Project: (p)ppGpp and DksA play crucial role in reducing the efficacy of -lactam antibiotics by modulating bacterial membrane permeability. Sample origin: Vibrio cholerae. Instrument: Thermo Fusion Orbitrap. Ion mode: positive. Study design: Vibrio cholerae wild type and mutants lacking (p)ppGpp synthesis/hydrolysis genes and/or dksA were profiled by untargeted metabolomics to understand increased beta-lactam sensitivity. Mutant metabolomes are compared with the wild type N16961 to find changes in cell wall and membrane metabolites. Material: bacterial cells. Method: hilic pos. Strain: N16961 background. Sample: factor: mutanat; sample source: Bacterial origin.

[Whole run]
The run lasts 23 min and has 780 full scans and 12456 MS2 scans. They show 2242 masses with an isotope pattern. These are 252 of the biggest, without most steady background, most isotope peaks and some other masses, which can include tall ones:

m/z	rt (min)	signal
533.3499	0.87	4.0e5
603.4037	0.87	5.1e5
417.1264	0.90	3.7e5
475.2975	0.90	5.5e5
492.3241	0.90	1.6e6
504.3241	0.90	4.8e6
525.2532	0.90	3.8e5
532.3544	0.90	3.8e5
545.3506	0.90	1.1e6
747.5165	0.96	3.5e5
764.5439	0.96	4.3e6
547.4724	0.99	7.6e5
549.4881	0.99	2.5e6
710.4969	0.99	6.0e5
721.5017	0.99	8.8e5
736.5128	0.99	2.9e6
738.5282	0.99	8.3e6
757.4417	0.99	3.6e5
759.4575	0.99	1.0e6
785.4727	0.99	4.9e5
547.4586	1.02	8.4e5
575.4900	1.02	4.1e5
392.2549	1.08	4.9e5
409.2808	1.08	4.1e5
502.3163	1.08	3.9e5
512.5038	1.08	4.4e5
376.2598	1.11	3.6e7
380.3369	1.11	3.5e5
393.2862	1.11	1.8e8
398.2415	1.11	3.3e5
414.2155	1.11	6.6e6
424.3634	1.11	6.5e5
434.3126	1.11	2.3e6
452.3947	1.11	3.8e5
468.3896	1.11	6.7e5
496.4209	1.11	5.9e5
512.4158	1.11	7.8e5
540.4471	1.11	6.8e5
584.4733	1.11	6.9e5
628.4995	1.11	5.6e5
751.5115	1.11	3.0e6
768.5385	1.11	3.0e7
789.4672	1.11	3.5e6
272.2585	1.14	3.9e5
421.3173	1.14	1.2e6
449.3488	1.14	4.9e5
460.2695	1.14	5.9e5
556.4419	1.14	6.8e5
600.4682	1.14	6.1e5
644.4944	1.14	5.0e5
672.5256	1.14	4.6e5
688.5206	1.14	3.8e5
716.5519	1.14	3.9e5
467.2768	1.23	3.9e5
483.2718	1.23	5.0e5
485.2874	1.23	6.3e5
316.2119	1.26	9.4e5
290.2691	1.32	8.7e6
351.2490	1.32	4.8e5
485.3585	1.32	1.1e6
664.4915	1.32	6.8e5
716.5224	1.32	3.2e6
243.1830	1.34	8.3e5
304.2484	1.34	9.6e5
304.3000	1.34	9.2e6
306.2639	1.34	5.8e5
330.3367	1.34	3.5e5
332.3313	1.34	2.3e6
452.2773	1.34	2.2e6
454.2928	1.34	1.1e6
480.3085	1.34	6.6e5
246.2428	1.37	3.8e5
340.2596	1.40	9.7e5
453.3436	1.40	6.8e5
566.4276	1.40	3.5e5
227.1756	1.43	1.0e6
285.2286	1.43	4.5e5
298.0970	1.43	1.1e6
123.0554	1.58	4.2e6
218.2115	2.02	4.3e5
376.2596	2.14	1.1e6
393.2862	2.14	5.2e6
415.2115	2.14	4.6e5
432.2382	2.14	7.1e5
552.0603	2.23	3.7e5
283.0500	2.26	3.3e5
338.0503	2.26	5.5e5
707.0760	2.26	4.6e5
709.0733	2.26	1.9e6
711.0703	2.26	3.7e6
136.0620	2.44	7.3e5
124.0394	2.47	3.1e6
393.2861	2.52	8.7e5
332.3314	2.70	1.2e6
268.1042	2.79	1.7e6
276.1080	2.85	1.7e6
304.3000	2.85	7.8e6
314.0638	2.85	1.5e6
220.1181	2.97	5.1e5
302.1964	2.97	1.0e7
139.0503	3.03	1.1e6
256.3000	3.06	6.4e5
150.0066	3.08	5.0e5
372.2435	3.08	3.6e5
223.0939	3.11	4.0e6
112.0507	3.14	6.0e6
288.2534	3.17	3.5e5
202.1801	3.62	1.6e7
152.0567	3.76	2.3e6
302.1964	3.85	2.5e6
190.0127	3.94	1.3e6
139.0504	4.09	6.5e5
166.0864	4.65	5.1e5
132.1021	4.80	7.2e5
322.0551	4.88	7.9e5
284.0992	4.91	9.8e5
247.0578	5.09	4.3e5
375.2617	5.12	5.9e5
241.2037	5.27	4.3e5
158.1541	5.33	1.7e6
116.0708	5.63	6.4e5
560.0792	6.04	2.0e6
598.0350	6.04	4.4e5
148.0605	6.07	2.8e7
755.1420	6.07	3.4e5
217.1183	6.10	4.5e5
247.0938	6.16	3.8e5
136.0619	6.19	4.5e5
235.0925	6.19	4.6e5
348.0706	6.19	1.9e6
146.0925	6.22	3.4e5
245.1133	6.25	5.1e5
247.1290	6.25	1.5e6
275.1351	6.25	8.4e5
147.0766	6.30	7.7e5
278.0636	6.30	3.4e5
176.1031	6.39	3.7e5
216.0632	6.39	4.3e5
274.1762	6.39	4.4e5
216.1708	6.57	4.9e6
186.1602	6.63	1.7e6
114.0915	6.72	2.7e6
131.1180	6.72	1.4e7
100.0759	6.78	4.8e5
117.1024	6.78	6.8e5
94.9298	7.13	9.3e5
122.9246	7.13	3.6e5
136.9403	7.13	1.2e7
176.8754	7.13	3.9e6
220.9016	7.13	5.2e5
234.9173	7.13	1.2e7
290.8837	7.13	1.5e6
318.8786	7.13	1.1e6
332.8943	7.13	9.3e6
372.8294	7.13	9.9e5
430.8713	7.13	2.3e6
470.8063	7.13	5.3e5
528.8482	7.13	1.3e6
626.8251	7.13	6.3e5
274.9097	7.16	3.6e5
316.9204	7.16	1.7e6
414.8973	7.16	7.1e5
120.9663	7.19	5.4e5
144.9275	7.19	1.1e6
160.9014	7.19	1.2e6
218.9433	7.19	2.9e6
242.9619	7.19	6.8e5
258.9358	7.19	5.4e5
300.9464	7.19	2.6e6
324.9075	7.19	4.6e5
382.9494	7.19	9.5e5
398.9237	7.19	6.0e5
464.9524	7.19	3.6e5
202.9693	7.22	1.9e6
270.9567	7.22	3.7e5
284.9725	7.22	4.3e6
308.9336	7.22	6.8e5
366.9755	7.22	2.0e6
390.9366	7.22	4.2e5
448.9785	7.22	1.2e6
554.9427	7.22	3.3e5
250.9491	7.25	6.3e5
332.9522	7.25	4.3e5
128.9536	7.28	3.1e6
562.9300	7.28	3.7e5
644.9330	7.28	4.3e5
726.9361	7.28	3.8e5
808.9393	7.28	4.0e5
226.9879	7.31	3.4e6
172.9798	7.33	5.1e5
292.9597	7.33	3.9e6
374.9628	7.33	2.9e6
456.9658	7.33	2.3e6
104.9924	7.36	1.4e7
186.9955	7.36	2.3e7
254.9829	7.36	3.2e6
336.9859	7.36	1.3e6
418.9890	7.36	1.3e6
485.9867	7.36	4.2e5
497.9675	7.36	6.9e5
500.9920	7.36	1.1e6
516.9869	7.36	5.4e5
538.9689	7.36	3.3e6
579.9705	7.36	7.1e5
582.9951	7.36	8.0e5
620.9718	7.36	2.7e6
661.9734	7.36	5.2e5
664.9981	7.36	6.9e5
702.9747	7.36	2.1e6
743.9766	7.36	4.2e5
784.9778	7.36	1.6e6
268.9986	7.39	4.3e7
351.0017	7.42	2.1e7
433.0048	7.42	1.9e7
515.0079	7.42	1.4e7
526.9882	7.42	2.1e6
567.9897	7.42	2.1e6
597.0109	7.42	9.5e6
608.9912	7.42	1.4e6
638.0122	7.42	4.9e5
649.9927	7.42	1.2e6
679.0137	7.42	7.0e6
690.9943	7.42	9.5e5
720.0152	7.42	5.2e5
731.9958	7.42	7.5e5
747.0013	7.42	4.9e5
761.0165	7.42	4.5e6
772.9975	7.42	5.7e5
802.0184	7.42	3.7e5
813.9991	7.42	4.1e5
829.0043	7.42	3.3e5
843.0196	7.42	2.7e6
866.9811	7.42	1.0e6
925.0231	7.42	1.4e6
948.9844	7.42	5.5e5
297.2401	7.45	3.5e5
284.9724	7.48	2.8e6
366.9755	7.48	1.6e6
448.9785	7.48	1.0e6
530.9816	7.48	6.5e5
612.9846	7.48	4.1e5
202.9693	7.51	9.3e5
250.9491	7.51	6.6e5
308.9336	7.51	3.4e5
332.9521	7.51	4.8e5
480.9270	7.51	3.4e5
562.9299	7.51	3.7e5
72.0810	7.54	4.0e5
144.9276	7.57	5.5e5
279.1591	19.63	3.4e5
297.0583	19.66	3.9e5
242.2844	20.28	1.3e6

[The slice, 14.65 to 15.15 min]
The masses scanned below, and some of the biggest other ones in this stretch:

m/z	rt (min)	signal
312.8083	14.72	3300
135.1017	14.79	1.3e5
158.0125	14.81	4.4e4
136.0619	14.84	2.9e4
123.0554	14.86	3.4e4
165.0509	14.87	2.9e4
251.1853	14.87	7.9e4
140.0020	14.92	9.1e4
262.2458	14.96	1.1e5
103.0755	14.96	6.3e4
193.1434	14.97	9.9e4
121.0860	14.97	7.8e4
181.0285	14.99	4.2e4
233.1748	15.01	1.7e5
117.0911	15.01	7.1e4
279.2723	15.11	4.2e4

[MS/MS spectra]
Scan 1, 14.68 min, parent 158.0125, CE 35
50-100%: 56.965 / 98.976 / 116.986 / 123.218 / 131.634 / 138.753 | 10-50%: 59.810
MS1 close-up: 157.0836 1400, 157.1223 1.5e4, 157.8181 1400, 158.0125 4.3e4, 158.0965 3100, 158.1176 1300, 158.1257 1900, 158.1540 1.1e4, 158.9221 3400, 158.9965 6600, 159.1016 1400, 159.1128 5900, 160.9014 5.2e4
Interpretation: Likely calcium adduct ion: CaC4H8NO3+. (p = 0.87)

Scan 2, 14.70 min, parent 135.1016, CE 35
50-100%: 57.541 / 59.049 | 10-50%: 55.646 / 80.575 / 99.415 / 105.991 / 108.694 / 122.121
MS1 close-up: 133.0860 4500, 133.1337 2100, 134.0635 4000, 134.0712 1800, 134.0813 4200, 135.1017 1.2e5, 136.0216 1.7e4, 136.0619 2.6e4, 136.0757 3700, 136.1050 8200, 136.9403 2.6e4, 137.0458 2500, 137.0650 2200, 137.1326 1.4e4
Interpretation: Likely formula C6H14O3 ([M+H]+, ion C6H15O3+). Some main peaks are unassigned, so the spectrum may be mixed.

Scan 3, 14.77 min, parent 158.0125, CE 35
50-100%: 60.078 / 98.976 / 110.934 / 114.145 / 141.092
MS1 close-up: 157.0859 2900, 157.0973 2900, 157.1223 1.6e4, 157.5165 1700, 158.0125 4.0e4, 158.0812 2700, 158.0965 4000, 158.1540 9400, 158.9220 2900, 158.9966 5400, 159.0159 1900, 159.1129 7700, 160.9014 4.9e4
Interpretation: Reads as inorganic or metal-containing ion. A better scan would help confirm this. (p = 0.78)

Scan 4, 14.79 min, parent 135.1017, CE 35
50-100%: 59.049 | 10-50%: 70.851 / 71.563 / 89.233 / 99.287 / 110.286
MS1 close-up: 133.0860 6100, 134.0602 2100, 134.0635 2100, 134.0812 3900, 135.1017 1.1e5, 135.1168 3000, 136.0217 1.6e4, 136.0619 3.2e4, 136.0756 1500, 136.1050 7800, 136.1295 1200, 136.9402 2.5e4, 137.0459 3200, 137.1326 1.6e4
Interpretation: Composition C6H15O3+; not identified further. A better scan would help confirm this. Some main peaks are unassigned, so the spectrum may be mixed.

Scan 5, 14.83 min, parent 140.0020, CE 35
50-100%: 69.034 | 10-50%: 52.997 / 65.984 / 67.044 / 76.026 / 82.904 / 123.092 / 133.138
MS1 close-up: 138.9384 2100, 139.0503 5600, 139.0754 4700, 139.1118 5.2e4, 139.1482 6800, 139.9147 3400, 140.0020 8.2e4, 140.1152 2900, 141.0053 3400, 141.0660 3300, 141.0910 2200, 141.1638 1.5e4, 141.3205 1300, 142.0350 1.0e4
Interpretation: No confident match or formula.

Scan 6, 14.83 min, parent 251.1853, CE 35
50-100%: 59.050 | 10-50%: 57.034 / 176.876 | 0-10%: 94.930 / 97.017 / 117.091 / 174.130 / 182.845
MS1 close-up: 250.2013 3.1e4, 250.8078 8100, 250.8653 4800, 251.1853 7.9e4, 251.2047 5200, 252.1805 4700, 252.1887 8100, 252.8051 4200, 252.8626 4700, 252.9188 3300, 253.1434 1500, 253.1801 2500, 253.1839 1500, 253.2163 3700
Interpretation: [M+H]+ of C12H26O5; best candidate, uncertain: Tetrapropylene glycol, CC(O)COC(C)COC(C)COC(C)CO. (p = 0.53). Likely class: Organooxygen compounds.
Chance of each structure for C12H26O5 [M+H]+:
- 0.53 Tetrapropylene glycol, CC(O)COC(C)COC(C)COC(C)CO
- 0.06 CC(O)COC(C)COCC(C)OCC(C)O
- 0.05 1-[2-[2-(2-hydroxypropoxy)propoxy]propoxy]propan-2-ol, CC(O)COCC(C)OCC(C)OCC(C)O
- 0.05 CC(O)COCC(C)OC(C)COCC(C)O
- 0.05 3-[3-[3-(3-hydroxypropoxy)propoxy]propoxy]propan-1-ol, OCCCOCCCOCCCOCCCO
- 0.26 other
Peak assignments:
- 57.034 = C3H5O+
- 59.050 = C3H7O+ loss of C9H20O4
- 117.091 = C6H13O2+ loss of C6H14O3

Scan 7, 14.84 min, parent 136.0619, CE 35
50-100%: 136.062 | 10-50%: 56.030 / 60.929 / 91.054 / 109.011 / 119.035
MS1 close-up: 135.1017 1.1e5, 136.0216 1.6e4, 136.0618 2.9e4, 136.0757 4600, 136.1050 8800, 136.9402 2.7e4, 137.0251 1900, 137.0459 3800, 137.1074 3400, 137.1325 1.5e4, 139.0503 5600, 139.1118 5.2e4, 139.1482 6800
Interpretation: Composition C5H6N5+; not identified further. The spectrum may be mixed.

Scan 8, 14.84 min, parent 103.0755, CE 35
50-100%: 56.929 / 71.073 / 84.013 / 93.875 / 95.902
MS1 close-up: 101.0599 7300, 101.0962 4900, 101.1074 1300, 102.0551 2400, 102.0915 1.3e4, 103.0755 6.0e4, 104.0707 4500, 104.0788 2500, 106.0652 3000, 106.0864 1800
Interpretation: Composition C5H11O2+; not identified further. Possibly formed in the source. Some main peaks are unassigned, so the spectrum may be mixed.

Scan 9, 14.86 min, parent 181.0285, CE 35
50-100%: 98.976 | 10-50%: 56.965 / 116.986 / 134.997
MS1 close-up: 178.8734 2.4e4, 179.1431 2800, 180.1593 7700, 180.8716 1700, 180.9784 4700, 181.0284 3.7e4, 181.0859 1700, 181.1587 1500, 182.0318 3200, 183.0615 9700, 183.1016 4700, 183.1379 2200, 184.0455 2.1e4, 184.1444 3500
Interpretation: Reads as inorganic or metal-containing ion. (p = 0.80)

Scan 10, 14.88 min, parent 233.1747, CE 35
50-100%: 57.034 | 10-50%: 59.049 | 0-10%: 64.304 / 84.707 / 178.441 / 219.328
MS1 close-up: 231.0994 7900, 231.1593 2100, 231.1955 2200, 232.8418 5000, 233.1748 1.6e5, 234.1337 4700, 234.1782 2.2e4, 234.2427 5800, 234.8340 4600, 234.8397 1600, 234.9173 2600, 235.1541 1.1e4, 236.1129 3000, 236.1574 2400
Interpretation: Composition C12H25O4+; not identified further. (p = 0.99).
Peak assignments:
- 57.034 = C3H5O+ loss of C9H20O3
- 59.049 = C3H7O+ loss of C9H18O3

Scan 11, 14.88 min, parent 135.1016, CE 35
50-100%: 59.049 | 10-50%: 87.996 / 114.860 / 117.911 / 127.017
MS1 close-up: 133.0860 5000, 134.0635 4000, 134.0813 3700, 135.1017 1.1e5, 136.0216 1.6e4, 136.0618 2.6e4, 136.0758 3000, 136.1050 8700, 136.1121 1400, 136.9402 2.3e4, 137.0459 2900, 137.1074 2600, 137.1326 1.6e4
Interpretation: Likely formula C6H14O3 ([M+H]+, ion C6H15O3+). Some main peaks are unassigned, so the spectrum may be mixed.

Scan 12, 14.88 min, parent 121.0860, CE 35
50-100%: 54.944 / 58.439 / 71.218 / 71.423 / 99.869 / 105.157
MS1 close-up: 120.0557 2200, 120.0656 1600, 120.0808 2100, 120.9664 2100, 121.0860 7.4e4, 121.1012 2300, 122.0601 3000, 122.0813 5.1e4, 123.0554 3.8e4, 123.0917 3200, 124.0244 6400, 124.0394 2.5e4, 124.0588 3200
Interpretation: Composition C5H13O3+; not identified further. A better scan would help confirm this. Some main peaks are unassigned, so the spectrum may be mixed.

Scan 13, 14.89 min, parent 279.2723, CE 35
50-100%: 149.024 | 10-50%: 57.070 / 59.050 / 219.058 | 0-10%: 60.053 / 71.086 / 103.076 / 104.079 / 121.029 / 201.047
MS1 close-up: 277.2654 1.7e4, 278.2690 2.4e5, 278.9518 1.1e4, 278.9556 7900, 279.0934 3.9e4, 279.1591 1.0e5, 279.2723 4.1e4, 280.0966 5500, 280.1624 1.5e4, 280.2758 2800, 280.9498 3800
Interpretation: Composition C15H36NO3+; not identified further. What was isolated is the M+1 isotope of that ion. The spectrum may be mixed.

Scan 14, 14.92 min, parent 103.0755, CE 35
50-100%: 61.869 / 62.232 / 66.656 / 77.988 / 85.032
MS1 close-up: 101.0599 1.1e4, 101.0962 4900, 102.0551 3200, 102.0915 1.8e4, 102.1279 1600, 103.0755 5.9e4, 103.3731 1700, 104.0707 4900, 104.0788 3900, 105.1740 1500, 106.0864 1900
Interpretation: Tentative composition C5H11O2+. A better scan would help confirm this. Some main peaks are unassigned, so the spectrum may be mixed.

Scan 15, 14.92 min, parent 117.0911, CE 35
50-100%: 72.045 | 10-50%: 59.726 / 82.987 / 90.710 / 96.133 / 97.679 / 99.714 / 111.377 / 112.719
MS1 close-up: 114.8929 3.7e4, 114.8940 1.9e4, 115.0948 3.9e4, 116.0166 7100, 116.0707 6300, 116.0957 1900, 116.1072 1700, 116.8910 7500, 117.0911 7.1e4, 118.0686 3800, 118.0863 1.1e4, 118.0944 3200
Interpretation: Likely formula C6H12O2 ([M+H]+, ion C6H13O2+). Some main peaks are unassigned, so the spectrum may be mixed.

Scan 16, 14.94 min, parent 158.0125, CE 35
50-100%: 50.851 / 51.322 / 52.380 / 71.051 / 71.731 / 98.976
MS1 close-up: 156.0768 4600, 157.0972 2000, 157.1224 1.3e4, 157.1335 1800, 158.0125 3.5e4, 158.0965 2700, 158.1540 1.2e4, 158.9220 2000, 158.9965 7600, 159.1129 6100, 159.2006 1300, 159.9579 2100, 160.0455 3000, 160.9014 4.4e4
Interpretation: Reads as inorganic or metal-containing ion. A better scan would help confirm this. (p = 0.78)

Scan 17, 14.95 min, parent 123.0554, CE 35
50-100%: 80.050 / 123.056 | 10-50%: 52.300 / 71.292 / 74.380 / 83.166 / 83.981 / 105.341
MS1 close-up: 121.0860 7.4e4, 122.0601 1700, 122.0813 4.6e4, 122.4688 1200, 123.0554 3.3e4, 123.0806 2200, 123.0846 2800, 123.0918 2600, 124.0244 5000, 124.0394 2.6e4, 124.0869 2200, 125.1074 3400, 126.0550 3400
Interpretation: Composition C6H7N2O+; not identified further. A better scan would help confirm this.

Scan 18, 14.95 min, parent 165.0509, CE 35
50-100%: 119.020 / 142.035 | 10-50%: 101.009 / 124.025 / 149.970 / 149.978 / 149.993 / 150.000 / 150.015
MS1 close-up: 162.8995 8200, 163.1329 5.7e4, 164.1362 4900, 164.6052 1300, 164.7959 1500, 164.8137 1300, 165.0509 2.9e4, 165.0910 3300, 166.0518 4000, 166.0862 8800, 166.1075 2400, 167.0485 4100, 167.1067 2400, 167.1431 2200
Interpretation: Likely magnesium adduct ion: MgC6H9N2O2+. (p = 0.65)

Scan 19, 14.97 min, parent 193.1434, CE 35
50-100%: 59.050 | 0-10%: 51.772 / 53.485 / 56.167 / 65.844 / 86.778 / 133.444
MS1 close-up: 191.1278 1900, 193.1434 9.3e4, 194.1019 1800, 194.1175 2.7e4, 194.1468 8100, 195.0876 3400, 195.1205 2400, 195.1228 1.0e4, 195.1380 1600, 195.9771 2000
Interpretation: Likely formula C9H20O4 ([M+H]+, ion C9H21O4+). (p = 0.91). Likely class: Organooxygen compounds. A better scan would help confirm this.
Chance of each structure for C9H20O4 [M+H]+:
- 0.17 2-[2-(2-hydroxypropoxy)propoxy]propan-1-ol, CC(O)COC(C)COC(C)CO
- 0.09 1-[2-(2-hydroxypropoxy)propoxy]propan-2-ol, CC(O)COCC(C)OCC(C)O
- 0.06 3-[3-(3-hydroxypropoxy)propoxy]propan-1-ol, OCCCOCCCOCCCO
- 0.68 other
Peak assignments:
- 59.050 = C3H7O+ loss of C6H14O3

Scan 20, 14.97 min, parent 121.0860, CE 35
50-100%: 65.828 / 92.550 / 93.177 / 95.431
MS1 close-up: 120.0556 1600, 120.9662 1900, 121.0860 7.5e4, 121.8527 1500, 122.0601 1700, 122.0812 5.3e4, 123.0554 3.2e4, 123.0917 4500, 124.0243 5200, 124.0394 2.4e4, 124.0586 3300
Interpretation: Tentative composition C5H13O3+. A better scan would help confirm this. Some main peaks are unassigned, so the spectrum may be mixed.

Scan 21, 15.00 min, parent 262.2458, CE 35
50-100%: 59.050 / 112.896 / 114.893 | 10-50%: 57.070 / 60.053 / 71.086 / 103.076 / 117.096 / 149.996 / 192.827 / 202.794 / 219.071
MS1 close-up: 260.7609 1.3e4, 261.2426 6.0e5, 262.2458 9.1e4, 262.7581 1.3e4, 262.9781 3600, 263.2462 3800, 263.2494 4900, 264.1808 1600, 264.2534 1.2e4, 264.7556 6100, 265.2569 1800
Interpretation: Composition C15H33O3+; not identified further. What was isolated is the M+1 isotope of that ion.

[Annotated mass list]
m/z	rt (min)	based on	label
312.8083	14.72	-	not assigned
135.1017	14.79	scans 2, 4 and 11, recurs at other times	probably C6H14O3 [M+H]+ (the spectrum may be mixed) (perhaps background, or a peak's tail)
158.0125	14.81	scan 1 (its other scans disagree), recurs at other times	probably a calcium adduct ion (perhaps background, or a peak's tail)
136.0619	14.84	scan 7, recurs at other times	probably C5H6N5+ (the spectrum may be mixed) (perhaps background, or a peak's tail)
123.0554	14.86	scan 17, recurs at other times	probably C6H7N2O+ (perhaps background, or a peak's tail)
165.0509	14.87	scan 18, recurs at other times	probably a magnesium adduct ion (perhaps background, or a peak's tail)
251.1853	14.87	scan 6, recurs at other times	tentatively Tetrapropylene glycol, C12H26O5 [M+H]+, usually a lab contaminant (perhaps background, or a peak's tail)
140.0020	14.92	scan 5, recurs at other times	not assigned (perhaps background, or a peak's tail)
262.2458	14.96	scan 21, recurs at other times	perhaps an isotope peak of C15H33O3+ (perhaps background, or a peak's tail)
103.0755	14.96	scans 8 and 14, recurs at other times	probably C5H11O2+ (the spectrum may be mixed) (perhaps background, or a peak's tail)
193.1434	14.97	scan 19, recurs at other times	probably C9H20O4 [M+H]+ (perhaps background, or a peak's tail)
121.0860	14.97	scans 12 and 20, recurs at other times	probably C5H13O3+ (the spectrum may be mixed) (perhaps background, or a peak's tail)
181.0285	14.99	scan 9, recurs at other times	probably an inorganic or metal-containing ion (perhaps background, or a peak's tail)
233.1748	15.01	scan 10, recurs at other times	C12H25O4+ (perhaps background, or a peak's tail)
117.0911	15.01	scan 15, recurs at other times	probably C6H12O2 [M+H]+ (the spectrum may be mixed) (perhaps background, or a peak's tail)
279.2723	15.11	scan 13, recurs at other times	perhaps an isotope peak of C15H36NO3+ (perhaps background, or a peak's tail)